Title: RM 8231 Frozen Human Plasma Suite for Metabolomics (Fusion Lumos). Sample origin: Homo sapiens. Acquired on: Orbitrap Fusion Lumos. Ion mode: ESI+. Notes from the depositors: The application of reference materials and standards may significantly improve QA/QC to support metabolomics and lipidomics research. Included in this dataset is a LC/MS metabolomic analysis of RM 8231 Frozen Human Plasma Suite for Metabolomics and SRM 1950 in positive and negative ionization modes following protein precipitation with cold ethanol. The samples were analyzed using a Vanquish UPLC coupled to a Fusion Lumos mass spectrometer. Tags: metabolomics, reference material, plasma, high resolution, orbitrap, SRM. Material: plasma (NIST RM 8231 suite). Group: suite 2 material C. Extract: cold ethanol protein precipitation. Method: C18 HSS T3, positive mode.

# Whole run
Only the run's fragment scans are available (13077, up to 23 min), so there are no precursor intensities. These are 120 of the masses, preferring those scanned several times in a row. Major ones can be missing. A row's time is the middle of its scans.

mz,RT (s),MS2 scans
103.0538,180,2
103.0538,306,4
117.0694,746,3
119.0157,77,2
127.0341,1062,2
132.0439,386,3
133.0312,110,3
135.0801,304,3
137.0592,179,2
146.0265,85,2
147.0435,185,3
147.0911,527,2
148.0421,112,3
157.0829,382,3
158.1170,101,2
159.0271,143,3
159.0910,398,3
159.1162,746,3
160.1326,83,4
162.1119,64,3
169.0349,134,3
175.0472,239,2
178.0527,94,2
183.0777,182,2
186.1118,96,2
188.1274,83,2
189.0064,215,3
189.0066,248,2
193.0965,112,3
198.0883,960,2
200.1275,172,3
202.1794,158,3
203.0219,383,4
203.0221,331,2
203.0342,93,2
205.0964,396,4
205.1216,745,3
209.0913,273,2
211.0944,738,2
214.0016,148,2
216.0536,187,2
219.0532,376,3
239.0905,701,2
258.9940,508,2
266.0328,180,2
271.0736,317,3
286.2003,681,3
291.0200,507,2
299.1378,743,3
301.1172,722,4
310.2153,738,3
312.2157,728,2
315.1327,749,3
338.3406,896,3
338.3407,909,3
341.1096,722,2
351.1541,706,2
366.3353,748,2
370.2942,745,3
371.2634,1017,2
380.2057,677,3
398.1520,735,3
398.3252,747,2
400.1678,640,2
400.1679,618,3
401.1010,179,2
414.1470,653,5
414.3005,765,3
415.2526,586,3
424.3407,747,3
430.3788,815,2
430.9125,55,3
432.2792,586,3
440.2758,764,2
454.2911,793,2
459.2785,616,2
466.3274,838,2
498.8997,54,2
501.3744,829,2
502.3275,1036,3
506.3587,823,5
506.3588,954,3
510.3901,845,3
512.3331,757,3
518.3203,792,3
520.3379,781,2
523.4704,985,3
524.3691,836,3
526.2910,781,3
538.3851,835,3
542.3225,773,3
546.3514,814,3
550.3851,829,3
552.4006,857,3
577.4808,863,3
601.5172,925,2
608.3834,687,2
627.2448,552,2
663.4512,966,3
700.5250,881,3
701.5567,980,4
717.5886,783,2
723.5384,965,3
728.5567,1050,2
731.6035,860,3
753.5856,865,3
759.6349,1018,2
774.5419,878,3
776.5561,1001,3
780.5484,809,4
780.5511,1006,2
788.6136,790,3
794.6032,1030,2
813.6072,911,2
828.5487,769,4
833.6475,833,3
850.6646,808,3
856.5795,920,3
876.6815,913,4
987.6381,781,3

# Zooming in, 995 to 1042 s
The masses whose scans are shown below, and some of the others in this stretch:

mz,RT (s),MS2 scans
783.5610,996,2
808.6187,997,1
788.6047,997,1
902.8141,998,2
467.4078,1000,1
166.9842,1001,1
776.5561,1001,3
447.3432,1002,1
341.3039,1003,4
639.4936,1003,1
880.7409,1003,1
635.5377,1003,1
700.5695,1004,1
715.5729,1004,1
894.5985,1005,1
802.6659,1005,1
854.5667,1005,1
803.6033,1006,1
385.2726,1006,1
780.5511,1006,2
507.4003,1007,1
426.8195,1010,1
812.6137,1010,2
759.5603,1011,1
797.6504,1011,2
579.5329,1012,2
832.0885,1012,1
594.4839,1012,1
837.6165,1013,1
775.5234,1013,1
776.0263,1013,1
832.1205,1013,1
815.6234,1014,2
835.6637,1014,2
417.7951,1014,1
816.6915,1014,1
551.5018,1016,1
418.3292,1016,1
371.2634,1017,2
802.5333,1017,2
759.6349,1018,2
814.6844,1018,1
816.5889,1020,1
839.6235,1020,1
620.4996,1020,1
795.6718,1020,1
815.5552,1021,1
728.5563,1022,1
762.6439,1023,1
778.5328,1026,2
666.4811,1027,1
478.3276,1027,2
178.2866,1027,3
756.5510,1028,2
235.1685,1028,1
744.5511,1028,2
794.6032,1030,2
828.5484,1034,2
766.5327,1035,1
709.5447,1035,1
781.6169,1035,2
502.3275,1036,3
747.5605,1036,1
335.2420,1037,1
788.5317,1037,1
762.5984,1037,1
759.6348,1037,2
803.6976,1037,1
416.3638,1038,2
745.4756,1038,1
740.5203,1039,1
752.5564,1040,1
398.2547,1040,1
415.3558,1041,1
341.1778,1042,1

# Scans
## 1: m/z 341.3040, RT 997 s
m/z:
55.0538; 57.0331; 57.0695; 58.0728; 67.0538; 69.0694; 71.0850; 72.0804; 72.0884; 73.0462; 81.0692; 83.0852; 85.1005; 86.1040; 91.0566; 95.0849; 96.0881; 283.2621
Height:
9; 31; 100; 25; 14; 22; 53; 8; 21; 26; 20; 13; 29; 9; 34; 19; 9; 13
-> Likely the lipid MG 18:0 (C21H42O4, [M+H-H2O]+). (p = 0.80).
Peak assignments:
  55.0538 = C4H7+
  57.0331 = C3H5O+
  57.0695 = C4H9+
  67.0538 = C5H7+
  69.0694 = C5H9+
  71.0850 = C5H11+
  81.0692 = C6H9+
  83.0852 = C6H11+
  85.1005 = C6H13+
  95.0849 = C7H11+
  283.2621 = C18H35O2+ (loss of C3H6O)

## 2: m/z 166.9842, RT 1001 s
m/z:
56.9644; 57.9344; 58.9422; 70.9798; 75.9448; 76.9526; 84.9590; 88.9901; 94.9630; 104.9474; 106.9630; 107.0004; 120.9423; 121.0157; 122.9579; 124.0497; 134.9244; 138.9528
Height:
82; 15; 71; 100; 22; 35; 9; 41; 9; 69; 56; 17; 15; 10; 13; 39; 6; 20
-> Reads as inorganic or metal-containing ion. (p = 0.80)

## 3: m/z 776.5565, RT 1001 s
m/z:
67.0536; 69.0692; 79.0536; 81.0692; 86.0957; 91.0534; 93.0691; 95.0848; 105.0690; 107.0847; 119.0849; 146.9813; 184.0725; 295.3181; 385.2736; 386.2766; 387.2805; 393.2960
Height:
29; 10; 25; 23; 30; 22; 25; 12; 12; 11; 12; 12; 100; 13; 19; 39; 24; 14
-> Tentative composition C45H79NO7P+. (p = 0.89). Class: Glycerophospholipids.
Peak assignments:
  67.0536 = C5H7+
  69.0692 = C5H9+
  79.0536 = C6H7+
  81.0692 = C6H9+
  86.0957 = C5H12N+
  91.0534 = C7H7+
  93.0691 = C7H9+
  95.0848 = C7H11+
  105.0690 = C8H9+
  107.0847 = C8H11+
  119.0849 = C9H11+
  184.0725 = C5H15NO4P+
  385.2736 = C28H35N+•
  393.2960 = C24H41O4+

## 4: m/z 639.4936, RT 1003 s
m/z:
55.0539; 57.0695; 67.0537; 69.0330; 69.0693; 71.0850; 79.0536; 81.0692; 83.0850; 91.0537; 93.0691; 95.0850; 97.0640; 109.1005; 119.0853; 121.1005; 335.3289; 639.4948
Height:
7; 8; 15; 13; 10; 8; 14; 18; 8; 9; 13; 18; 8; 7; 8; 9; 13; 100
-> Tentative composition C39H68NaO5+. Another ion of the same compound would help confirm this. (p = 0.84).
Peak assignments:
  55.0539 = C4H7+
  57.0695 = C4H9+
  67.0537 = C5H7+
  69.0330 = C4H5O+
  69.0693 = C5H9+
  71.0850 = C5H11+
  79.0536 = C6H7+
  81.0692 = C6H9+
  83.0850 = C6H11+
  91.0537 = C7H7+
  93.0691 = C7H9+
  95.0850 = C7H11+
  97.0640 = C6H9O+
  109.1005 = C8H13+
  119.0853 = C9H11+
  121.1005 = C9H13+
  335.3289 = C23H43O+
  639.4948 = C39H68NaO5+ (precursor)

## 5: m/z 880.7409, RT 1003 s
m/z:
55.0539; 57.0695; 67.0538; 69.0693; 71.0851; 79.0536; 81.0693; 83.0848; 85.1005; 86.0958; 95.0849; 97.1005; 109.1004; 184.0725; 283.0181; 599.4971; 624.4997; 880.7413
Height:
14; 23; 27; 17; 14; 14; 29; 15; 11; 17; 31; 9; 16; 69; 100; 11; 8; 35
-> Small ions: 109.1004 C8H13+, 97.1005 C7H13+, 95.0849 C7H11+, 86.0958 C5H12N+, 85.1005 C6H13+, 83.0848 C6H11+, 81.0693 C6H9+, 79.0536 C6H7+, 71.0851 C5H11+, 69.0693 C5H9+, 67.0538 C5H7+, 57.0695 C4H9+, 55.0539 C4H7+. No confident formula. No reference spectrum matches.

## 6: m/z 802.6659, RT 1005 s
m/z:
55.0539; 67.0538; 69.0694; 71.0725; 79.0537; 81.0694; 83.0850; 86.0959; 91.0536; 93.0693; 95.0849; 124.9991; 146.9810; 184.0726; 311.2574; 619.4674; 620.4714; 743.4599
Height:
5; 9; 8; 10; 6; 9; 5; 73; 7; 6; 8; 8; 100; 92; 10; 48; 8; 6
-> Tentative composition C46H93NO7P+. The call may need more than this one scan. (p = 0.66).
Peak assignments:
  55.0539 = C4H7+
  67.0538 = C5H7+
  69.0694 = C5H9+
  79.0537 = C6H7+
  81.0694 = C6H9+
  83.0850 = C6H11+
  86.0959 = C5H12N+
  91.0536 = C7H7+
  93.0693 = C7H9+
  95.0849 = C7H11+
  124.9991 = C2H6O4P+
  184.0726 = C5H15NO4P+

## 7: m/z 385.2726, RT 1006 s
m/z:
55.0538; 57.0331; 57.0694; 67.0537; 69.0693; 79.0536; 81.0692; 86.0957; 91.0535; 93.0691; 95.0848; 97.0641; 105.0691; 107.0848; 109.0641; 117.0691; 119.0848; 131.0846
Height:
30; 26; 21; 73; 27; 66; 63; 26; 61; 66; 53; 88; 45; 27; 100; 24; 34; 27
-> Small ions: 131.0846 C10H11+, 119.0848 C9H11+, 117.0691 C9H9+, 109.0641 C7H9O+, 107.0848 C8H11+, 105.0691 C8H9+, 97.0641 C6H9O+, 95.0848 C7H11+, 93.0691 C7H9+, 91.0535 C7H7+, 86.0957 C5H12N+, 81.0692 C6H9+, 79.0536 C6H7+, 69.0693 C5H9+, 67.0537 C5H7+, 57.0694 C4H9+, 57.0331 C3H5O+, 55.0538 C4H7+. Commonly read as 91.0535 (benzyl or tropylium), 86.0957 (leucine or isoleucine immonium), though other structures fit. No confident formula. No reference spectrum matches.

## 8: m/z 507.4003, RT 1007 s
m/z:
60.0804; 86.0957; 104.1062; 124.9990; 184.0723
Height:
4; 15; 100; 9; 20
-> Small ions: 104.1062 C5H14NO+, 86.0957 C5H12N+. Commonly read as 104.1062 (choline), though other structures fit. No confident formula. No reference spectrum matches.

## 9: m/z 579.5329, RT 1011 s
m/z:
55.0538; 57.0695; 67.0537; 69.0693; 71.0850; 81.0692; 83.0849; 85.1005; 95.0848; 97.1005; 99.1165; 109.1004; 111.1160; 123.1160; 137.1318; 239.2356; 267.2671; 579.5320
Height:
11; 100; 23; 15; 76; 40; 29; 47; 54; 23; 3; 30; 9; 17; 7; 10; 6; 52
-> Likely formula C37H72O5 ([M+H-H2O]+, ion C37H71O4+). (p = 0.86). Class: Glycerolipids.
Peak assignments:
  55.0538 = C4H7+
  57.0695 = C4H9+
  67.0537 = C5H7+
  69.0693 = C5H9+
  71.0850 = C5H11+
  81.0692 = C6H9+
  83.0849 = C6H11+
  85.1005 = C6H13+
  95.0848 = C7H11+
  97.1005 = C7H13+
  109.1004 = C8H13+
  111.1160 = C8H15+
  123.1160 = C9H15+
  137.1318 = C10H17+
  239.2356 = C16H31O+
  267.2671 = C18H35O+
  579.5320 = C37H71O4+ (precursor)

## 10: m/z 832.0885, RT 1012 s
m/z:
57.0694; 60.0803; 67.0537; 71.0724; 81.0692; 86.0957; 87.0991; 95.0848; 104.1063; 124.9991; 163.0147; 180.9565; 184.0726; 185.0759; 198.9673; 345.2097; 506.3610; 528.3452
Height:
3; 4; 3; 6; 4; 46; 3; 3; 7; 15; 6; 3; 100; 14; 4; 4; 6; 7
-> Small ions: 104.1063 C5H14NO+, 86.0957 C5H12N+. No confident formula. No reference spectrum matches.

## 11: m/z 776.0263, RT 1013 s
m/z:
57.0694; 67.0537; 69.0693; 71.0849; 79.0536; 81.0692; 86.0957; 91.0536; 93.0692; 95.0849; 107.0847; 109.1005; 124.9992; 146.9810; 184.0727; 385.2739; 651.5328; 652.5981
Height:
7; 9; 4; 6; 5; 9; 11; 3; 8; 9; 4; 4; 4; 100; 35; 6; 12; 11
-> Small ions: 95.0849 C7H11+, 93.0692 C7H9+, 86.0957 C5H12N+, 81.0692 C6H9+, 79.0536 C6H7+, 71.0849 C5H11+, 67.0537 C5H7+, 57.0694 C4H9+. No confident formula. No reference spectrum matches.

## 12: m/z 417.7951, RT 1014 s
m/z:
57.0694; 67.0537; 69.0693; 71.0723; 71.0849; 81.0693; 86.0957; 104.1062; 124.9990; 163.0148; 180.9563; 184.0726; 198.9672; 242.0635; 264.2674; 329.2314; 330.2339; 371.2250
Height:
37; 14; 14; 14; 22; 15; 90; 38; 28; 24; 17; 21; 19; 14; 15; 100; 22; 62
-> Small ions: 104.1062 C5H14NO+, 86.0957 C5H12N+, 81.0693 C6H9+, 71.0849 C5H11+, 69.0693 C5H9+, 67.0537 C5H7+, 57.0694 C4H9+. Commonly read as 104.1062 (choline), though other structures fit. No confident formula. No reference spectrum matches.

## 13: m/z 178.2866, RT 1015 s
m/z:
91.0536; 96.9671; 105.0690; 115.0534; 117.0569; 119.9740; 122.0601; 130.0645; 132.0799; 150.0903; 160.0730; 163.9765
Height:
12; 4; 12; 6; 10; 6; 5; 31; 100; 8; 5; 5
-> No confident formula. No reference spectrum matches.

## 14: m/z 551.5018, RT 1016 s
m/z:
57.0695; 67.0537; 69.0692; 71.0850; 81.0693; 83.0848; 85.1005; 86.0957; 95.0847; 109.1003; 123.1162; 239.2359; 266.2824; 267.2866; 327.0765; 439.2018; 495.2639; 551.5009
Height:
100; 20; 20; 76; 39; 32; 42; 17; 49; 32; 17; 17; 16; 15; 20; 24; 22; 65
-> Small ions: 123.1162 C9H15+, 109.1003 C8H13+, 95.0847 C7H11+, 86.0957 C5H12N+, 85.1005 C6H13+, 83.0848 C6H11+, 81.0693 C6H9+, 71.0850 C5H11+, 69.0692 C5H9+, 67.0537 C5H7+, 57.0695 C4H9+. Commonly read as 86.0957 (leucine or isoleucine immonium), though other structures fit. No confident formula. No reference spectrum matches.

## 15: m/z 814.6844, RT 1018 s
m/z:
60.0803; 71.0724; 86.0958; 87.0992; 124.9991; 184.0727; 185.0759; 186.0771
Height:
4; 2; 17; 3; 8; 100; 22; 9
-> Lipid SM 42:2;O2 (C47H93N2O6P, [M+H]+); chains and positions are not fixed. What was isolated is the M+1 isotope of that ion. (p = 0.93)

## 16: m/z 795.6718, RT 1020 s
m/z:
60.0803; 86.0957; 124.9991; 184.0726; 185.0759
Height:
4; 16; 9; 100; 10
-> A weak lead: SM 42:2;O2, C47H93N2O6P, [M+H-H2O]+. Another ion of the same compound would help confirm this. (p = 0.57).
Peak assignments:
  86.0957 = C5H12N+
  124.9991 = C2H6O4P+
  184.0726 = C5H15NO4P+

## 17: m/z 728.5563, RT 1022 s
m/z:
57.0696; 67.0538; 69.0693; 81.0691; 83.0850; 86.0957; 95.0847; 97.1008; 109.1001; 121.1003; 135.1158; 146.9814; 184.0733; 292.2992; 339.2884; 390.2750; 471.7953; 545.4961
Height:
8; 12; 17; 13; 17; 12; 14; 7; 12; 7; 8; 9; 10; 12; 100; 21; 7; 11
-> Ion formula C41H79NO7P+; adduct and structure open.

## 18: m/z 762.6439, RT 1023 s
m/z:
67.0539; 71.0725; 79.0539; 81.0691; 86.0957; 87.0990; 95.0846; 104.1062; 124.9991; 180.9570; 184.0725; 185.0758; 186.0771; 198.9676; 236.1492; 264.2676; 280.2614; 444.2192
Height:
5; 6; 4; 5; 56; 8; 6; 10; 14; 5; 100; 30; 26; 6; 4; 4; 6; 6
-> Small ions: 104.1062 C5H14NO+, 95.0846 C7H11+, 86.0957 C5H12N+. No confident formula. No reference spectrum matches.

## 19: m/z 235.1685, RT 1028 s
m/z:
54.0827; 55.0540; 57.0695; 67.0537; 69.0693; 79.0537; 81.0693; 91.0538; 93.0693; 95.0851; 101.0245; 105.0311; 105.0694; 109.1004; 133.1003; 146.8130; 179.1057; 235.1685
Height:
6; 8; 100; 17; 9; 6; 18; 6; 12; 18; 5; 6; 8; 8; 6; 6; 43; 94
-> [M+H]+ of C15H22O2; a weak lead is 3,5-Ditert-butyl-4-hydroxybenzaldehyde, CC(C)(C)c1cc(C=O)cc(C(C)(C)C)c1O or something close to it. (p = 0.52).
Peak assignments:
  55.0540 = C4H7+
  57.0695 = C4H9+
  67.0537 = C5H7+
  69.0693 = C5H9+
  79.0537 = C6H7+
  81.0693 = C6H9+
  91.0538 = C7H7+
  93.0693 = C7H9+
  95.0851 = C7H11+
  105.0694 = C8H9+
  109.1004 = C8H13+
  133.1003 = C10H13+
  179.1057 = C11H15O2+ (loss of C4H8)
  235.1685 = C15H23O2+ (precursor)
Ranked candidates for C15H22O2 [M+H]+:
  26% 3,5-Ditert-butyl-4-hydroxybenzaldehyde, CC(C)(C)c1cc(C=O)cc(C(C)(C)C)c1O
  12% 3,5-Di-tert-butylsalicylaldehyde, CC(C)(C)c1cc(C=O)c(O)c(C(C)(C)C)c1
  62% not listed

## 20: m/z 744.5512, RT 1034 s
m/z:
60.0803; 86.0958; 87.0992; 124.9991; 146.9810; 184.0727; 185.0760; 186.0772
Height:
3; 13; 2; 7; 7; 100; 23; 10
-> Likely formula C41H78NO8P ([M+H]+, ion C41H79NO8P+). (p = 0.94). Class: Glycerophospholipids.
Peak assignments:
  86.0958 = C5H12N+
  124.9991 = C2H6O4P+
  184.0727 = C5H15NO4P+

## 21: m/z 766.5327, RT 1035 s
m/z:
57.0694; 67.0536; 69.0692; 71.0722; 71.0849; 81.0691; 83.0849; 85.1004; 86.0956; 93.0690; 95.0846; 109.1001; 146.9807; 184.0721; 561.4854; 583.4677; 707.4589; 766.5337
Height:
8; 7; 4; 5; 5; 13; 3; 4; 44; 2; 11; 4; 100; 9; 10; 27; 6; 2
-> Likely formula C41H78NO8P ([M+Na]+, ion C41H78NNaO8P+). (p = 0.99). Class: Glycerophospholipids.
Peak assignments:
  57.0694 = C4H9+
  67.0536 = C5H7+
  69.0692 = C5H9+
  71.0849 = C5H11+
  81.0691 = C6H9+
  85.1004 = C6H13+
  86.0956 = C5H12N+
  95.0846 = C7H11+
  109.1001 = C8H13+
  146.9807 = C2H5NaO4P+
  561.4854 = C36H65O4+
  583.4677 = C38H63O4+
  707.4589 = C38H69NaO8P+ (loss of C3H9N)
  766.5337 = C41H78NNaO8P+ (precursor)

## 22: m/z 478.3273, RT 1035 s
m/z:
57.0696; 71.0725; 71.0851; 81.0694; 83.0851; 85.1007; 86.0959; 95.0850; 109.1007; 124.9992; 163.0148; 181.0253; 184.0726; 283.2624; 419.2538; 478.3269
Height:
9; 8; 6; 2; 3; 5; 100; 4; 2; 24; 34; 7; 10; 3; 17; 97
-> Lipid LPC 16:0 (C24H50NO7P, [M+H-H2O]+); chains and positions are not fixed. (p = 0.95).
Peak assignments:
  57.0696 = C4H9+
  71.0851 = C5H11+
  85.1007 = C6H13+
  86.0959 = C5H12N+
  124.9992 = C2H6O4P+
  163.0148 = C5H8O4P+
  181.0253 = C5H10O5P+
  184.0726 = C5H15NO4P+
  419.2538 = C21H40O6P+ (loss of C3H9N)
  478.3269 = C24H49NO6P+ (precursor)

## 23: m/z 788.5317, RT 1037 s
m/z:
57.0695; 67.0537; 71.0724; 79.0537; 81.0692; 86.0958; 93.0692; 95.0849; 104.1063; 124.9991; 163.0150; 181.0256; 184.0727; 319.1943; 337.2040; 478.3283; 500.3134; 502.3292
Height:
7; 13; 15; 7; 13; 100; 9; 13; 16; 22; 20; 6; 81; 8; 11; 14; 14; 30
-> Small ions: 104.1063 C5H14NO+, 95.0849 C7H11+, 93.0692 C7H9+, 86.0958 C5H12N+, 81.0692 C6H9+, 79.0537 C6H7+, 67.0537 C5H7+, 57.0695 C4H9+. Commonly read as 104.1063 (choline), though other structures fit. No confident formula. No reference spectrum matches.

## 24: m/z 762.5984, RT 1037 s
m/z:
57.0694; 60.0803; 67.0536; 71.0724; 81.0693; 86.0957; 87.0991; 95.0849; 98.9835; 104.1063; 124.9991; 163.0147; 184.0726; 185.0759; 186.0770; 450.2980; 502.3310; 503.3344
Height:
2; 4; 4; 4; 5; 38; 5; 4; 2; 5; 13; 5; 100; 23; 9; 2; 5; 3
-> phosphatidylcholine; PC 34:0; C42H84NO8P; [M+H]+.
Peak assignments:
  60.0803 = C3H10N+
  81.0693 = C6H9+
  86.0957 = C5H12N+
  95.0849 = C7H11+
  104.1063 = C5H14NO+
  124.9991 = C2H6O4P+
  163.0147 = C5H8O4P+
  184.0726 = C5H15NO4P+

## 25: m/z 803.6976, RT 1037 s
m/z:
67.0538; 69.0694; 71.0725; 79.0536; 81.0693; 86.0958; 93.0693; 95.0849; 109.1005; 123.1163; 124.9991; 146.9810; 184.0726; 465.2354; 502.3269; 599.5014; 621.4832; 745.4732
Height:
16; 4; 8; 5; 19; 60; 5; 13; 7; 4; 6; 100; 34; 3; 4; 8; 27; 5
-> Ion formula C46H96N2O6P+; adduct and structure open. A better scan would help confirm this. (p = 0.95).
Peak assignments:
  67.0538 = C5H7+
  69.0694 = C5H9+
  79.0536 = C6H7+
  81.0693 = C6H9+
  86.0958 = C5H12N+
  93.0693 = C7H9+
  95.0849 = C7H11+
  109.1005 = C8H13+
  123.1163 = C9H15+
  124.9991 = C2H6O4P+
  184.0726 = C5H15NO4P+

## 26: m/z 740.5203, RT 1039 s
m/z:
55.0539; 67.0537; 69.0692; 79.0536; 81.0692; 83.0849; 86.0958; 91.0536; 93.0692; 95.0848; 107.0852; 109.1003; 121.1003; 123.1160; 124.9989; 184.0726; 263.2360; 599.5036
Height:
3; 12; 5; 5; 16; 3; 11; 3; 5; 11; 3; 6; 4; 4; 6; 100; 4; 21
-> Ion formula C41H75NO8P+; adduct and structure open. (p = 1.00). Class: Glycerophospholipids.
Peak assignments:
  67.0537 = C5H7+
  69.0692 = C5H9+
  79.0536 = C6H7+
  81.0692 = C6H9+
  86.0958 = C5H12N+
  93.0692 = C7H9+
  95.0848 = C7H11+
  109.1003 = C8H13+
  124.9989 = C2H6O4P+
  184.0726 = C5H15NO4P+

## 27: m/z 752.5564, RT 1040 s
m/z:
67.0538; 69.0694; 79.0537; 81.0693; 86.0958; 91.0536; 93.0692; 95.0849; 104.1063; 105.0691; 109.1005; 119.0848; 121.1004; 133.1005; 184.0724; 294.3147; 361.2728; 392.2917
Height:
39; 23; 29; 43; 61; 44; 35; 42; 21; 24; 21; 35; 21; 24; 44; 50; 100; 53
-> Ion formula C43H79NO7P+; adduct and structure open. (p = 0.99). Class: Glycerophospholipids.
Peak assignments:
  67.0538 = C5H7+
  69.0694 = C5H9+
  79.0537 = C6H7+
  81.0693 = C6H9+
  86.0958 = C5H12N+
  91.0536 = C7H7+
  93.0692 = C7H9+
  95.0849 = C7H11+
  104.1063 = C5H14NO+
  105.0691 = C8H9+
  109.1005 = C8H13+
  119.0848 = C9H11+
  121.1004 = C9H13+
  133.1005 = C10H13+
  184.0724 = C5H15NO4P+
  361.2728 = C26H35N+•
  392.2917 = C27H38NO+

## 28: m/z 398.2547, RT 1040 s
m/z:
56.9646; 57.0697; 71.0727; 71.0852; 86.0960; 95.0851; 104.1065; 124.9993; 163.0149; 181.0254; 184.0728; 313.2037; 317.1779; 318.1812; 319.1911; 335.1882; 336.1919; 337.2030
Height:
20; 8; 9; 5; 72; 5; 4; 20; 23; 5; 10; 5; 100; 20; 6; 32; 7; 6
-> Small ions: 86.0960 C5H12N+, 57.0697 C4H9+. No confident formula. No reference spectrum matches.

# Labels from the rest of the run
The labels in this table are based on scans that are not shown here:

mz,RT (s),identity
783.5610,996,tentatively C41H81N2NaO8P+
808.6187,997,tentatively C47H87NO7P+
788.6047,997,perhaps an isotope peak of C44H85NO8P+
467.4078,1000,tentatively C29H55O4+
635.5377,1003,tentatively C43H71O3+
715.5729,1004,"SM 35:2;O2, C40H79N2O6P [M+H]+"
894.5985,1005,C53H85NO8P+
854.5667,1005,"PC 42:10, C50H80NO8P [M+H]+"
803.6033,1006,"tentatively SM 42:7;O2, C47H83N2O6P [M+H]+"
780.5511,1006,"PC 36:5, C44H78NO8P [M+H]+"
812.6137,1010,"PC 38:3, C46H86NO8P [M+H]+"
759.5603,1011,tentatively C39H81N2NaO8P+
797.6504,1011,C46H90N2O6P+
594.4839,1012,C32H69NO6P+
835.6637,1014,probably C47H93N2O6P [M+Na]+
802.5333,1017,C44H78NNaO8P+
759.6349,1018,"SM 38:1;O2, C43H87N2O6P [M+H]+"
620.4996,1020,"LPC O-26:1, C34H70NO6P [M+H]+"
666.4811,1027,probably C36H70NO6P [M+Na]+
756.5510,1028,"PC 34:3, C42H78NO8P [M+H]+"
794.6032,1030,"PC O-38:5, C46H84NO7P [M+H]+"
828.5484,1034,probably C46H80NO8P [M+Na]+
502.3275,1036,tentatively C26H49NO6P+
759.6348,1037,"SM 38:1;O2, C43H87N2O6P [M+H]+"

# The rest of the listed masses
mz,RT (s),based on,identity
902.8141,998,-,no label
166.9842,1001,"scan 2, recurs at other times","probably an inorganic or metal-containing ion (perhaps background, or a peak's tail)"
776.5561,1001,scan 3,tentatively C45H79NO7P+
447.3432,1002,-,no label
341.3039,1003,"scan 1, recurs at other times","likely MG 18:0, C21H42O4 [M+H-H2O]+ (perhaps background, or a peak's tail)"
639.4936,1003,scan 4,tentatively C39H68NaO5+
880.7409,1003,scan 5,no label
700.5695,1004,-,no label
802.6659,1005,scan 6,tentatively C46H93NO7P+
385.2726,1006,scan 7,no label
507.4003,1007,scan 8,no label
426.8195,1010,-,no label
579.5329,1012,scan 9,probably C37H72O5 [M+H-H2O]+
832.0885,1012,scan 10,no label
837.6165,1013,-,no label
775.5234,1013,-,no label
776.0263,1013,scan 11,no label
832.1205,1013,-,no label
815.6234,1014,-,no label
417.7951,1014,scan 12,no label
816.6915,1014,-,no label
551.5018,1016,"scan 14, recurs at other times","no label (perhaps background, or a peak's tail)"
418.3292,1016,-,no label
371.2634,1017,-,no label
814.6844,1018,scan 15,perhaps an isotope peak of C47H94N2O6P+
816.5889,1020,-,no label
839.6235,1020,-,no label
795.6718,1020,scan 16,"tentatively SM 42:2;O2, C47H93N2O6P [M+H-H2O]+"
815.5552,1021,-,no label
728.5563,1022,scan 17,probably C41H79NO7P+
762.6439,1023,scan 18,no label
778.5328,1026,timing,probably [M+Na]+ of the molecule that gives 756.5510 (PC 34:3)
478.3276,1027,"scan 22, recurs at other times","LPC 16:0, C24H50NO7P [M+H-H2O]+ (perhaps background, or a peak's tail)"
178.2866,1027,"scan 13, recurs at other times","no label (perhaps background, or a peak's tail)"
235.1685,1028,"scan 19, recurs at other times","tentatively 3,5-Ditert-butyl-4-hydroxybenzaldehyde or an isomer, C15H22O2 [M+H]+, usually a lab contaminant (perhaps background, or a peak's tail)"
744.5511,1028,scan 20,probably C41H78NO8P [M+H]+
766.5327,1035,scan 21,probably C41H78NO8P [M+Na]+
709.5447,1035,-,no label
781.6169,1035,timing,probably [M+Na]+ of the molecule that gives 759.6348 (SM 38:1;O2)
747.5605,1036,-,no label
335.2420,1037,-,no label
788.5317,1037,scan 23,no label
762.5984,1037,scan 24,"PC 34:0, C42H84NO8P [M+H]+"
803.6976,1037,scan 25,probably C46H96N2O6P+
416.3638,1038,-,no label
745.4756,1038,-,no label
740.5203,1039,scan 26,C41H75NO8P+
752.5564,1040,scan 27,C43H79NO7P+
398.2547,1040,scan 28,no label
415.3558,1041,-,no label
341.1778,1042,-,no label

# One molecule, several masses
- At 1028 s, 2 masses probably come from one molecule, PC 34:3 (C42H78NO8P): 756.5510 [M+H]+ and 778.5328 [M+Na]+.
- At 1037 s, 2 masses probably come from one molecule, SM 38:1;O2 (C43H87N2O6P): 759.6348 [M+H]+ and 781.6169 [M+Na]+.